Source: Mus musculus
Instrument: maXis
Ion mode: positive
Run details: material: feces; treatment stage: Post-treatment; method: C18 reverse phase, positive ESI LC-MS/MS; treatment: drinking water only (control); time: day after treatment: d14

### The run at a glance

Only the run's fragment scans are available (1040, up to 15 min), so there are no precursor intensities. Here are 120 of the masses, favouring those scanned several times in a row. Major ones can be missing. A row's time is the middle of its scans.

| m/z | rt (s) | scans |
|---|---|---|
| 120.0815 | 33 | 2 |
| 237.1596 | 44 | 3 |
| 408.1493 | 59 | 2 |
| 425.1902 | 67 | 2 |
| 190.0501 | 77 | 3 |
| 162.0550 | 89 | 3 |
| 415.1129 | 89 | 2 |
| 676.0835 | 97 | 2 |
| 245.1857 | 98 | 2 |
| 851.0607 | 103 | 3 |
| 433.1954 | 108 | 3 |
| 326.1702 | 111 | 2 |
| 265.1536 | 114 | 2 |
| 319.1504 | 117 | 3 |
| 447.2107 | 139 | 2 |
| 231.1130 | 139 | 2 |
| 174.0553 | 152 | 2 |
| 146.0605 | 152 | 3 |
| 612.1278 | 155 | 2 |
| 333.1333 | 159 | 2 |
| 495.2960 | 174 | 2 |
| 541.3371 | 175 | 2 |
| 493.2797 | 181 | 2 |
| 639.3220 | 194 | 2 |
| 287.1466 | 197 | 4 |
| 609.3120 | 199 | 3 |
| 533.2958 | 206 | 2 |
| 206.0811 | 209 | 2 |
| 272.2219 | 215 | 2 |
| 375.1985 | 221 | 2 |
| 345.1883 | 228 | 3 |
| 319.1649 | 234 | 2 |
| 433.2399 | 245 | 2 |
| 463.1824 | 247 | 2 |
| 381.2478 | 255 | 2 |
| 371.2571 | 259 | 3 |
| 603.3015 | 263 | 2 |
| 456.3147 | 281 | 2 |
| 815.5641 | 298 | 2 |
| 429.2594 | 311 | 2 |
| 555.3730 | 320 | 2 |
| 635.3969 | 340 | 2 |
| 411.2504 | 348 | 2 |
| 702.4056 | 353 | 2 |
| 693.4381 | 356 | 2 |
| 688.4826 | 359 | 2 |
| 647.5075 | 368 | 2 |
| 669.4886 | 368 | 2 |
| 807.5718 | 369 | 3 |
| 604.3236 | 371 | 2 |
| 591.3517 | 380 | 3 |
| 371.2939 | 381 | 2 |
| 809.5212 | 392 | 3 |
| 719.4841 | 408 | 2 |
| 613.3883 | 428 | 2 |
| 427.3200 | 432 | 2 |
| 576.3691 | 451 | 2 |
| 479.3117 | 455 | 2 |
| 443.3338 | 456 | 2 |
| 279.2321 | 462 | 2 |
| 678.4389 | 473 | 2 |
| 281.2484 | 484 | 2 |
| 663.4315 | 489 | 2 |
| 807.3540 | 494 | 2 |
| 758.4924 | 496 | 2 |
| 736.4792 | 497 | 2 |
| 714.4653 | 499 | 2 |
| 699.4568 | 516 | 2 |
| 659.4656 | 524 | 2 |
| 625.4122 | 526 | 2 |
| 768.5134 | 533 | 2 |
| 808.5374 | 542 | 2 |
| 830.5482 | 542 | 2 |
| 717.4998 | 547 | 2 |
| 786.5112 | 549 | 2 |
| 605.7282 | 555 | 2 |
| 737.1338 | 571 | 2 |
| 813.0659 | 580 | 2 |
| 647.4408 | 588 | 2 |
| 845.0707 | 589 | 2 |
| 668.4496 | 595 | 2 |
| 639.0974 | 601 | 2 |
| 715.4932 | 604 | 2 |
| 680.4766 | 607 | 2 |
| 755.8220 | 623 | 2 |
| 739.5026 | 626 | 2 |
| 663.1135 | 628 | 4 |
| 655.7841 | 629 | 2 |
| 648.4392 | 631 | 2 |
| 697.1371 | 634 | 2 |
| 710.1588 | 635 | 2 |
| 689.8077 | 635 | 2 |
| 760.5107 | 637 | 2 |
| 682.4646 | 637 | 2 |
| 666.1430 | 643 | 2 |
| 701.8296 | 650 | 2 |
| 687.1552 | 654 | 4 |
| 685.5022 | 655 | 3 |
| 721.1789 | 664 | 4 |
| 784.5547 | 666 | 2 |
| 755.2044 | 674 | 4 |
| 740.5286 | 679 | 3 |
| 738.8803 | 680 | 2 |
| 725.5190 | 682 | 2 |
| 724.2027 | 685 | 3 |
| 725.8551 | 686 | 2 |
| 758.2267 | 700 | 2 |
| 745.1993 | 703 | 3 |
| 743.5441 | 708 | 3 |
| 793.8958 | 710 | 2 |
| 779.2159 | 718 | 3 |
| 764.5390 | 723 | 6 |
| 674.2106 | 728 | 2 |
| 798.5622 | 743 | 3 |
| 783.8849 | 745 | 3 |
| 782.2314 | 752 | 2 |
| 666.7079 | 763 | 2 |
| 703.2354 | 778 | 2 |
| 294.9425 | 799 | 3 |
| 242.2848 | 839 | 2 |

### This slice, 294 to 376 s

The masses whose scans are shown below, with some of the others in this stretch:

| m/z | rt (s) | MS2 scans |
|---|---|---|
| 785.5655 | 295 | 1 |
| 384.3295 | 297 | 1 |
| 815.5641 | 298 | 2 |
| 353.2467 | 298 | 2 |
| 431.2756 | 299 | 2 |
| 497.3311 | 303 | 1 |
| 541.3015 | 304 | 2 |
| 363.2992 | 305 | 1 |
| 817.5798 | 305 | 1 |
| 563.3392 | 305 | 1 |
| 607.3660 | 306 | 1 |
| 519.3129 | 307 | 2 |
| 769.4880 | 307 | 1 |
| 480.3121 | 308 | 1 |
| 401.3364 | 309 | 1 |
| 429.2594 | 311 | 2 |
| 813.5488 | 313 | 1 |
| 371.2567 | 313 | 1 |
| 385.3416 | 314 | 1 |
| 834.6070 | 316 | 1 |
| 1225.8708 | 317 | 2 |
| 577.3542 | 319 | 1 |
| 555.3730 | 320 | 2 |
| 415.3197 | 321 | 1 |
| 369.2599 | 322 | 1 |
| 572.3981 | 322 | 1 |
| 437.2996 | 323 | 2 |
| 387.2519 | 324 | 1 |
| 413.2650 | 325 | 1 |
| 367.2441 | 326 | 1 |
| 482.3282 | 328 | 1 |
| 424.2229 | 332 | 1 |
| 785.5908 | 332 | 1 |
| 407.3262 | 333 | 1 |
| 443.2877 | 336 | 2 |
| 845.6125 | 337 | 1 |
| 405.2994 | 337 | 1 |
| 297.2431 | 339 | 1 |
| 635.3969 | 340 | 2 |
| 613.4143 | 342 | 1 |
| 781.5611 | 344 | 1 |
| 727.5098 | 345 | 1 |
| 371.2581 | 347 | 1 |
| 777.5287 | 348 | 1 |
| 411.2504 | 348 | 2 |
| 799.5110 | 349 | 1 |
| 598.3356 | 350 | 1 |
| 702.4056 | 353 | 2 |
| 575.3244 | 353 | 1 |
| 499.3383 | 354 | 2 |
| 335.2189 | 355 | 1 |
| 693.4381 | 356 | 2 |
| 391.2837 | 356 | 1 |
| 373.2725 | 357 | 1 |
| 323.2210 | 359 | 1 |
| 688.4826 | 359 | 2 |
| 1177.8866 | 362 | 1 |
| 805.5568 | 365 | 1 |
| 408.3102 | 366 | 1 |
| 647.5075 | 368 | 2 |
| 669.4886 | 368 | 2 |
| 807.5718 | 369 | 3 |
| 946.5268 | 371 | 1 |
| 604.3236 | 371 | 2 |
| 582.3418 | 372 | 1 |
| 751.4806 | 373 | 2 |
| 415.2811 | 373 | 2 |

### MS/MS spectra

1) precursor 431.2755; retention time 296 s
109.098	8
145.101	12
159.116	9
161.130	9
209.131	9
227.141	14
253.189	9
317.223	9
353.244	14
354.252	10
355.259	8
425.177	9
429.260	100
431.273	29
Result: The ion is C24H40NaO5+. A better scan would help confirm this.

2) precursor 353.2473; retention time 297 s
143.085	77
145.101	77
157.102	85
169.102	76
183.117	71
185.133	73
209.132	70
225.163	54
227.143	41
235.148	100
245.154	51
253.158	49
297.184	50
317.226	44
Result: The ion is C24H33O2+. Class: Steroids and steroid derivatives. Possibly formed in the source.
Fragment ions: 143.085 C11H11+; 145.101 C11H13+; 157.102 C12H13+ (C12H20O2 lost); 169.102 C13H13+ (C11H20O2 lost); 183.117 C14H15+ (C10H18O2 lost); 185.133 C14H17+ (C10H16O2 lost); 209.132 C16H17+ (C8H16O2 lost); 225.163 C17H21+ (C7H12O2 lost); 227.143 C16H19O+ (C8H14O lost); 235.148 C18H19+ (C6H14O2 lost); 245.154 C16H21O2+ (C8H12 lost); 253.158 C18H21O+ (C6H12O lost); 297.184 C20H25O2+ (C4H8 lost); 317.226 C24H29+ (2 H2O lost)

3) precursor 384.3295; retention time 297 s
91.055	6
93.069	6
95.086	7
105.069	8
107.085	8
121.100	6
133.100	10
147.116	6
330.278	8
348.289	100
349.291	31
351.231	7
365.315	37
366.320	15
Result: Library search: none. Formula: undetermined. Fragments with one fitting formula: 133.100 C10H13+, 121.100 C9H13+, 107.085 C8H11+, 95.086 C7H11+, 93.069 C7H9+, 91.055 C7H7+.

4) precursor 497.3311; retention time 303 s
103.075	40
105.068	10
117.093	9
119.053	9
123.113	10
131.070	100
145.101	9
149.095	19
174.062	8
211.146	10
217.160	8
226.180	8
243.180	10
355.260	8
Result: Ion C24H49O10+, likely [M+H]+ of C24H48O10; structure open. Another ion of the same compound would help confirm this.
Fragment ions: 103.075 C5H11O2+; 131.070 C6H11O3+; 145.101 C11H13+; 149.095 C10H13O+; 217.160 C15H21O+

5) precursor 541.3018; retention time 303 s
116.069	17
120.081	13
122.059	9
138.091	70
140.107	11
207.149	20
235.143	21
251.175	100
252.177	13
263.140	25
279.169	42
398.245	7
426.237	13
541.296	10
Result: Ion C29H41N4O6+, likely [M+H]+ of C29H40N4O6; structure open.
Fragment ions: 120.081 C8H10N+; 122.059 C7H8NO+; 138.091 C8H12NO+; 140.107 C8H14NO+; 207.149 C12H19N2O+; 235.143 C13H19N2O2+; 251.175 C14H23N2O2+; 263.140 C14H19N2O3+; 279.169 C15H23N2O3+; 426.237 C24H32N3O4+ (C5H9NO2 lost); 541.296 C29H41N4O6+ precursor

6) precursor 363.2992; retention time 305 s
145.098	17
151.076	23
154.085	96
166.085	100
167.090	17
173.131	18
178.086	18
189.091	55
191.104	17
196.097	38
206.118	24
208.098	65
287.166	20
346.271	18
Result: Tentative composition C22H39N2O2+. Another ion of the same compound would help confirm this.
Fragment ions: 145.098 C6H13N2O2+; 151.076 C9H11O2+; 154.085 C8H12NO2+; 166.085 C9H12NO2+ (C13H27N lost); 173.131 C13H17+ (C9H22N2O2 lost); 178.086 C10H12NO2+ (C12H27N lost); 189.091 C12H13O2+; 206.118 C12H16NO2+ (C10H23N lost)

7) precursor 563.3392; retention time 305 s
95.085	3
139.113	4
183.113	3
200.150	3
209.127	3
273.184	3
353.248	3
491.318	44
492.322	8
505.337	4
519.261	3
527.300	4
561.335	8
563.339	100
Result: Tentative composition C27H48N4NaO7+. A better scan would help confirm this.
Fragment ions: 95.085 C7H11+; 183.113 C9H15N2O2+; 353.248 C24H33O2+; 491.318 C24H44N4NaO5+ (C3H4O2 lost); 563.339 C27H48N4NaO7+ precursor

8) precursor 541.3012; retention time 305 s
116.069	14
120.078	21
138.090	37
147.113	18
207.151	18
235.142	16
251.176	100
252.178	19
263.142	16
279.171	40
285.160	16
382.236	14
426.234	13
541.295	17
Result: Tentative composition C29H41N4O6+. A better scan would help confirm this.
Fragment ions: 138.090 C8H12NO+; 147.113 C6H15N2O2+; 235.142 C13H19N2O2+; 251.176 C14H23N2O2+; 263.142 C19H19O+; 279.171 C15H23N2O3+; 285.160 C17H21N2O2+; 382.236 C24H32NO3+ (C5H9N3O3 lost)

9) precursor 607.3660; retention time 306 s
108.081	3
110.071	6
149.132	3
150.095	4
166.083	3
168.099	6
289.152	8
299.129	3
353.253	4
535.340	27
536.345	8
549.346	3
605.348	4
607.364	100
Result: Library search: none. Formula: undetermined. Fragments with one fitting formula: 149.132 C11H17+, 108.081 C7H10N+.

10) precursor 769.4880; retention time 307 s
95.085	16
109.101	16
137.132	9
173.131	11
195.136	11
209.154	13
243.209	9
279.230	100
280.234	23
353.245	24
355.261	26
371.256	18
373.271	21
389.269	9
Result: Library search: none. Formula: undetermined. Fragments with one fitting formula: 137.132 C10H17+, 109.101 C8H13+.

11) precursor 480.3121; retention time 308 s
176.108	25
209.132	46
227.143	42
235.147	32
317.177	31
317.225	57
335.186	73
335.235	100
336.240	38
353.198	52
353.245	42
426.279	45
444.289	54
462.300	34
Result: [M+H]+ of C27H45NO4S, probably CSCCNC(=O)CCC(C)C1CCC2C3C(=O)CC4CC(O)CCC4(C)C3CC(O)C12C. Class: Steroids and steroid derivatives.
Fragment ions: 176.108 C11H14NO+; 209.132 C16H17+; 227.143 C16H19O+; 235.147 C18H19+; 317.177 C16H29O4S+ (C11H17N lost); 317.225 C24H29+; 335.235 C24H31O+; 353.245 C24H33O2+
Ranked candidates for C27H45NO4S [M+H]+: CSCCNC(=O)CCC(C)C1CCC2C3C(=O)CC4CC(O)CCC4(C)C3CC(O)C12C (0.71); other (0.29)

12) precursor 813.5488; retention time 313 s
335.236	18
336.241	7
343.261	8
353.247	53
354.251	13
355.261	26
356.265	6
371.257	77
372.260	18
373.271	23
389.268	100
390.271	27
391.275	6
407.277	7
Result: The ion is C48H77O10+.
Fragment ions: 335.236 C24H31O+; 343.261 C23H35O2+; 353.247 C24H33O2+; 355.261 C24H35O2+; 371.257 C24H35O3+; 373.271 C24H37O3+; 389.268 C24H37O4+; 407.277 C24H39O5+

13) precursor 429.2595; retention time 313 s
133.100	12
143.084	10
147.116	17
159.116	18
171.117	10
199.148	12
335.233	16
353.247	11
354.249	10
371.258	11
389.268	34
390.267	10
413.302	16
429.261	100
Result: Ion C24H38NaO5+, likely [M+Na]+ of C24H38O5; structure open.
Fragment ions: 133.100 C10H13+; 147.116 C11H15+; 159.116 C12H15+; 171.117 C13H15+; 199.148 C15H19+; 335.233 C22H32NaO+ (C2H6O4 lost); 371.258 C24H35O3+; 429.261 C24H38NaO5+ precursor
Ranked candidates for C24H38O5 [M+Na]+: 6alpha,7alpha-Dihydroxy-3-oxo-5beta-cholan-24-oic Acid, CC(CCC(=O)O)C1CCC2C3C(O)C(O)C4CC(=O)CCC4(C)C3CCC12C (0.12); 3-Dehydrocholic acid, CC(CCC(=O)O)C1CCC2C3C(O)CC4CC(=O)CCC4(C)C3CC(O)C12C (0.04); 2beta,3beta-Dihydroxy-6-oxo-5alpha-cholan-24-oic Acid, CC(CCC(=O)O)C1CCC2C3CC(=O)C4CC(O)C(O)CC4(C)C3CCC12C (0.04); other (0.80)

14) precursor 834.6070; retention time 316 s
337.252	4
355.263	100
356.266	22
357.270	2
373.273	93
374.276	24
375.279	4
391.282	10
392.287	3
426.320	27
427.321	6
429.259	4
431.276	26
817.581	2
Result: The ion is C48H84NO10+. Class: Steroids and steroid derivatives.
Fragment ions: 355.263 C24H35O2+; 373.273 C24H37O3+; 391.282 C24H39O4+; 426.320 C24H44NO5+; 431.276 C33H35+

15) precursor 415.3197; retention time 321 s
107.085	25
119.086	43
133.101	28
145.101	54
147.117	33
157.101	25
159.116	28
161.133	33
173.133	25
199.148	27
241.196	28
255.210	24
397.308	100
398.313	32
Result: The ion is C27H43O3+.
Fragment ions: 107.085 C8H11+; 119.086 C9H11+; 133.101 C10H13+; 145.101 C11H13+; 147.117 C11H15+; 157.101 C12H13+; 159.116 C12H15+; 161.133 C12H17+; 173.133 C13H17+; 199.148 C15H19+; 241.196 C18H25+ (C9H18O3 lost); 255.210 C19H27+ (C8H16O3 lost); 397.308 C27H41O2+ (H2O lost)

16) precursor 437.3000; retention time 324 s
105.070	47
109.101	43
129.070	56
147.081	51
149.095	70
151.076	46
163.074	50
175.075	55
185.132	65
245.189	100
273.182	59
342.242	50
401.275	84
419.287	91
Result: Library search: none. Formula: undetermined. Fragments with one fitting formula: 151.076 C9H11O2+, 129.070 C10H9+, 109.101 C8H13+, 105.070 C8H9+.

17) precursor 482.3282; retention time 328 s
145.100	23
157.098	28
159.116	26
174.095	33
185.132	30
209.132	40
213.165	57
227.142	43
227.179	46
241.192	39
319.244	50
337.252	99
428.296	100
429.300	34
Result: Ion C27H48NO4S+, likely [M+H]+ of C27H47NO4S; structure open.
Fragment ions: 159.116 C12H15+; 174.095 C8H16NOS+; 185.132 C14H17+; 209.132 C16H17+; 213.165 C16H21+; 227.142 C16H19O+; 227.179 C17H23+; 337.252 C24H33O+; 428.296 C27H42NOS+ (3 H2O lost)
Ranked candidates for C27H47NO4S [M+H]+: CSCCNC(=O)CCC(C)C1CCC2C3C(O)CC4CC(O)CCC4(C)C3CC(O)C12C (0.52); CSCCNC(=O)CCC(C)C1CCC2C3C(O)C(O)C4CC(O)CCC4(C)C3CCC12C (0.09); other (0.39)

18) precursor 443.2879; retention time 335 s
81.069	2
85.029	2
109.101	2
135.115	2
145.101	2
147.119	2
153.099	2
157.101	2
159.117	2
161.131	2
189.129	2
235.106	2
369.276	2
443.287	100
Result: Tentative composition C24H40N2NaO4+. A better scan would help confirm this.
Fragment ions: 81.069 C6H9+; 85.029 C4H5O2+; 109.101 C8H13+; 145.101 C11H13+; 153.099 C6H14N2NaO+; 157.101 C12H13+; 159.117 C12H15+; 235.106 C10H16N2NaO3+

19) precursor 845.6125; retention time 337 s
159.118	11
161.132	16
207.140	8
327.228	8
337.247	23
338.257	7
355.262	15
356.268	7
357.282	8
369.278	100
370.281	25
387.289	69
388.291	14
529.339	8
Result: The ion is C50H85O10+. Class: Steroids and steroid derivatives.
Fragment ions: 159.118 C12H15+; 161.132 C12H17+; 355.262 C24H35O2+; 369.278 C25H37O2+; 387.289 C25H39O3+; 529.339 C28H49O9+

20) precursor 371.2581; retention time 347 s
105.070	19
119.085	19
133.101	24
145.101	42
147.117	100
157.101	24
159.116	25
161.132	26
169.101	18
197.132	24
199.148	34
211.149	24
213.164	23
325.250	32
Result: The ion is C24H35O3+.
Fragment ions: 105.070 C8H9+; 119.085 C9H11+; 133.101 C10H13+; 145.101 C11H13+; 147.117 C11H15+; 157.101 C12H13+; 159.116 C12H15+; 161.132 C12H17+; 169.101 C13H13+; 197.132 C15H17+ (C9H18O3 lost); 199.148 C15H19+ (C9H16O3 lost); 211.149 C16H19+ (C8H16O3 lost); 213.164 C16H21+ (C8H14O3 lost)

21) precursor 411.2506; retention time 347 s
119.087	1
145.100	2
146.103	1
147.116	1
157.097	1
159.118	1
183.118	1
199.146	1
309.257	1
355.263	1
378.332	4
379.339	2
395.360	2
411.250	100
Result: Tentative composition C24H36NaO4+. A better scan would help confirm this.

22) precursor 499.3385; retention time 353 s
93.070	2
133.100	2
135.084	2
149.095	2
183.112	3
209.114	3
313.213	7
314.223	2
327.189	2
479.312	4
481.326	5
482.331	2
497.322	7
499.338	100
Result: Tentative composition C29H48NaO5+. A better scan would help confirm this.

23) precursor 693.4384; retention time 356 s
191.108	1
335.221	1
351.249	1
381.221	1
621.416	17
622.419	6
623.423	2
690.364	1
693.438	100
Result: Tentative composition C33H66NaO13+. Another ion of the same compound would help confirm this.
Fragment ions: 335.221 C20H31O4+; 693.438 C33H66NaO13+ precursor

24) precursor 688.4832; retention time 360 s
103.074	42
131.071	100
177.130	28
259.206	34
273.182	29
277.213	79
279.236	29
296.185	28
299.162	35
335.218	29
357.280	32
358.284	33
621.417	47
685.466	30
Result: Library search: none. Formula: undetermined. Fragments with one fitting formula: 131.071 C6H11O3+.

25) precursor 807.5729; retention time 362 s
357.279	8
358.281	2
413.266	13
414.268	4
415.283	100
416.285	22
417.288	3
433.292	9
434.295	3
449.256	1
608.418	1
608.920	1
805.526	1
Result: The ion is C48H80NaO8+. Class: Steroids and steroid derivatives.
Fragment ions: 357.279 C24H37O2+

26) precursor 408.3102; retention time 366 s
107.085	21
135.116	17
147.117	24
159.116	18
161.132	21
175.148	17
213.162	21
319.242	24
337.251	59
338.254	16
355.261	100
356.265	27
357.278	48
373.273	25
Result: Tentatively 7alpha-hydroxy-3-oxo-5beta-cholan-24-oate, CC(CCC(=O)O)C1CCC2C3C(O)CC4CC(=O)CCC4(C)C3CCC12C or a related isomer (C24H38O4, [M+NH4]+). Class: Steroids and steroid derivatives.
Fragment ions: 107.085 C8H11+; 135.116 C10H15+; 147.117 C11H15+; 159.116 C12H15+; 161.132 C12H17+; 175.148 C13H19+; 213.162 C16H21+; 319.242 C24H31+; 337.251 C24H33O+; 355.261 C24H35O2+ (2 H2O + NH3 lost); 373.273 C24H37O3+ (H2O + NH3 lost)
Ranked candidates for C24H38O4 [M+NH4]+: 7alpha-hydroxy-3-oxo-5beta-cholan-24-oate, CC(CCC(=O)O)C1CCC2C3C(O)CC4CC(=O)CCC4(C)C3CCC12C (0.40); 12alpha-hydroxy-3-oxo-5beta-cholan-24-oate, CC(CCC(=O)O)C1CCC2C3CCC4CC(=O)CCC4(C)C3CC(O)C12C (0.24); 3beta-Hydroxy-11-oxo-5beta-cholan-24-oic Acid, CC(CCC(=O)O)C1CCC2C3CCC4CC(O)CCC4(C)C3C(=O)CC12C (0.06); CC(CCC(=O)O)C1CCC2C3CC(=O)C4CC(O)CCC4(C)C3CCC12C (0.05); other (0.25)

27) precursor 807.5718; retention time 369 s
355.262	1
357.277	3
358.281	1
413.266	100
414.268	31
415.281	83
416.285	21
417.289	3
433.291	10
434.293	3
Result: The ion is C48H80NaO8+.
Fragment ions: 415.281 C24H40NaO4+

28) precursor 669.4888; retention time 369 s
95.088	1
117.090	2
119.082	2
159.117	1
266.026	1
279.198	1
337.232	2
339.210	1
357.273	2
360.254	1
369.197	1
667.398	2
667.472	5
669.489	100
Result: Tentative composition C36H70NaO9+. Another ion of the same compound would help confirm this.

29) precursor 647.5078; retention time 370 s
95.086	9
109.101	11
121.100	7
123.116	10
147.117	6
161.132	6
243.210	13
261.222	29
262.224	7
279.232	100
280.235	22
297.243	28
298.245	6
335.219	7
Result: Tentative composition C36H71O9+.
Fragment ions: 95.086 C7H11+; 109.101 C8H13+; 121.100 C9H13+; 123.116 C9H15+; 147.117 C11H15+; 161.132 C12H17+; 243.210 C18H27+; 261.222 C18H29O+; 279.232 C18H31O2+; 297.243 C18H33O3+

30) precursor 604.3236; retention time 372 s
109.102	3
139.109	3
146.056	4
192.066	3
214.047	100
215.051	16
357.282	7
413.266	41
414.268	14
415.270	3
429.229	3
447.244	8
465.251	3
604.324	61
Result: Tentative composition C34H47NNaO7+.
Fragment ions: 214.047 C10H9NNaO3+; 604.324 C34H47NNaO7+ precursor
Ranked candidates for C34H47NO7 [M+Na]+: CC(CCC(=O)O)C1CCC2C3C(O)CC4CC(OC(=O)CC5C(=O)Nc6ccccc65)CCC4(C)C3CC(O)C12C (in silico) (0.23); other (0.77)

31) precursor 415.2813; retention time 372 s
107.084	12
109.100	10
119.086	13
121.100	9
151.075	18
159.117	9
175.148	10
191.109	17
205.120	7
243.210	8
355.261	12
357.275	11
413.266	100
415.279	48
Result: Tentative composition C24H40NaO4+.

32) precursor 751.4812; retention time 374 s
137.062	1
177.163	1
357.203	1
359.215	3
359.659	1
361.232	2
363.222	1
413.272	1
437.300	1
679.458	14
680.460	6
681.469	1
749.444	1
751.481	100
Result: Tentative composition C36H72NaO14+. Another ion of the same compound would help confirm this.
Fragment ions: 177.163 C13H21+; 413.272 C19H41O9+; 751.481 C36H72NaO14+ precursor

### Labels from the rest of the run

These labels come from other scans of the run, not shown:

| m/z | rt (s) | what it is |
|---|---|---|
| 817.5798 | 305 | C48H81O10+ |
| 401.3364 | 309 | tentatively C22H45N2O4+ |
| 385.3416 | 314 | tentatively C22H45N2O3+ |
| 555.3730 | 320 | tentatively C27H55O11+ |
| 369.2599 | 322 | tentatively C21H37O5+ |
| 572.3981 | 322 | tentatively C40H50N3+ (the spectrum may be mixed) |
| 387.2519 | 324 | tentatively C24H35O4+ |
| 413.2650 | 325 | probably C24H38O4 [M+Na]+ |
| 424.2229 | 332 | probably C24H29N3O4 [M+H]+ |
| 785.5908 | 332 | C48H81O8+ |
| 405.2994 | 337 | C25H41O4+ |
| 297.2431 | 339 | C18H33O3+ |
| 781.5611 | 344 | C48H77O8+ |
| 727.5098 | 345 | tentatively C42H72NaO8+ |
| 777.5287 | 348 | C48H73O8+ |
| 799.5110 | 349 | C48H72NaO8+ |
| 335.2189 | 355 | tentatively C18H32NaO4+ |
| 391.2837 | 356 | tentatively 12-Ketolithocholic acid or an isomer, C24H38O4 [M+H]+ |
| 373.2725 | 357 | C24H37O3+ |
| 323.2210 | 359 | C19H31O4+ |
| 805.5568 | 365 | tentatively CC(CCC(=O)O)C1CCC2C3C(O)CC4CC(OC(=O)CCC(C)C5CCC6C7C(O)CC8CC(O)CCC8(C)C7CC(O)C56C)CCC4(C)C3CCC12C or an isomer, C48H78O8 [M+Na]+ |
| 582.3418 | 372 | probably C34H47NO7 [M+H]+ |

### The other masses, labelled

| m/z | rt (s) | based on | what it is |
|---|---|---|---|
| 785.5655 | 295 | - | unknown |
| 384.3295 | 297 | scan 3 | unknown |
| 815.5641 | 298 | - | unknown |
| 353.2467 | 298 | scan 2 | C24H33O2+ |
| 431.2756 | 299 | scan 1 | probably C24H40NaO5+ |
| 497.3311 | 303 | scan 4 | probably C24H48O10 [M+H]+ |
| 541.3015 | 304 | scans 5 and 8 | probably C29H40N4O6 [M+H]+ |
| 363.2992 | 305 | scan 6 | tentatively C22H39N2O2+ |
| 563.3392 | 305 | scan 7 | tentatively C27H48N4NaO7+ |
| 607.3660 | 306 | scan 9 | unknown |
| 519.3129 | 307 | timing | probably [M+Na]+ of the molecule that gives 497.3311 (C24H48O10) |
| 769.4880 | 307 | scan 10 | unknown |
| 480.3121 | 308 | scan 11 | likely CSCCNC(=O)CCC(C)C1CCC2C3C(=O)CC4CC(O)CCC4(C)C3CC(O)C12C, C27H45NO4S [M+H]+ |
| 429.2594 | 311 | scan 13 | probably C24H38O5 [M+Na]+ |
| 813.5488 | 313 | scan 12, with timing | probably [2M+H]+ of the molecule that gives 429.2594 (C24H38O5) |
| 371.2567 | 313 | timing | probably [M+H-2H2O]+ of the molecule that gives 429.2594 (C24H38O5) |
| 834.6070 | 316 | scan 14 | C48H84NO10+ |
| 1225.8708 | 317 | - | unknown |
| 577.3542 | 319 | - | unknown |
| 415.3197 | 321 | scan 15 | C27H43O3+ |
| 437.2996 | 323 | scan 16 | unknown |
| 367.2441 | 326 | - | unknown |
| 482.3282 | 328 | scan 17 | probably C27H47NO4S [M+H]+ |
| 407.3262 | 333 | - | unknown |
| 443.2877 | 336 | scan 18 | tentatively C24H40N2NaO4+ |
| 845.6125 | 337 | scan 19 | C50H85O10+ |
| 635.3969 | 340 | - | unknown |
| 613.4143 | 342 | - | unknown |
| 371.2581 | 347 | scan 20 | C24H35O3+ |
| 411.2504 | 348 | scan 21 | tentatively C24H36NaO4+ |
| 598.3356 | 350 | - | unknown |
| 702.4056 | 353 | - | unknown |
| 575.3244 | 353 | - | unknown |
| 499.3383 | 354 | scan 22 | tentatively C29H48NaO5+ |
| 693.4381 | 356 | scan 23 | tentatively C33H66NaO13+ |
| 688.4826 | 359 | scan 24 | unknown |
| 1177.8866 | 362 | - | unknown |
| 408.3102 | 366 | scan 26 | tentatively 7alpha-hydroxy-3-oxo-5beta-cholan-24-oate or an isomer, C24H38O4 [M+NH4]+ |
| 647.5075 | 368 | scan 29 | tentatively C36H71O9+ |
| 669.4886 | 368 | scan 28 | tentatively C36H70NaO9+ |
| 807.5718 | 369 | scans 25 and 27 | C48H80NaO8+ |
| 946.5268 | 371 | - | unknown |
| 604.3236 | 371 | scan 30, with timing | probably [M+Na]+ of the molecule that gives 582.3418 (C34H47NO7) |
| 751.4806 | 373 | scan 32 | tentatively C36H72NaO14+ |
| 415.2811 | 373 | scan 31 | tentatively C24H40NaO4+ |

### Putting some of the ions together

- At 303 s, 2 masses probably come from one molecule, C24H48O10: 497.3311 [M+H]+ and 519.3129 [M+Na]+.
- At 311 s, 3 masses probably come from one molecule, C24H38O5: 429.2594 [M+Na]+, 371.2567 [M+H-2H2O]+ and 813.5488 [2M+H]+.
- At 372 s, 2 masses probably come from one molecule, C34H47NO7: 582.3418 [M+H]+ and 604.3236 [M+Na]+.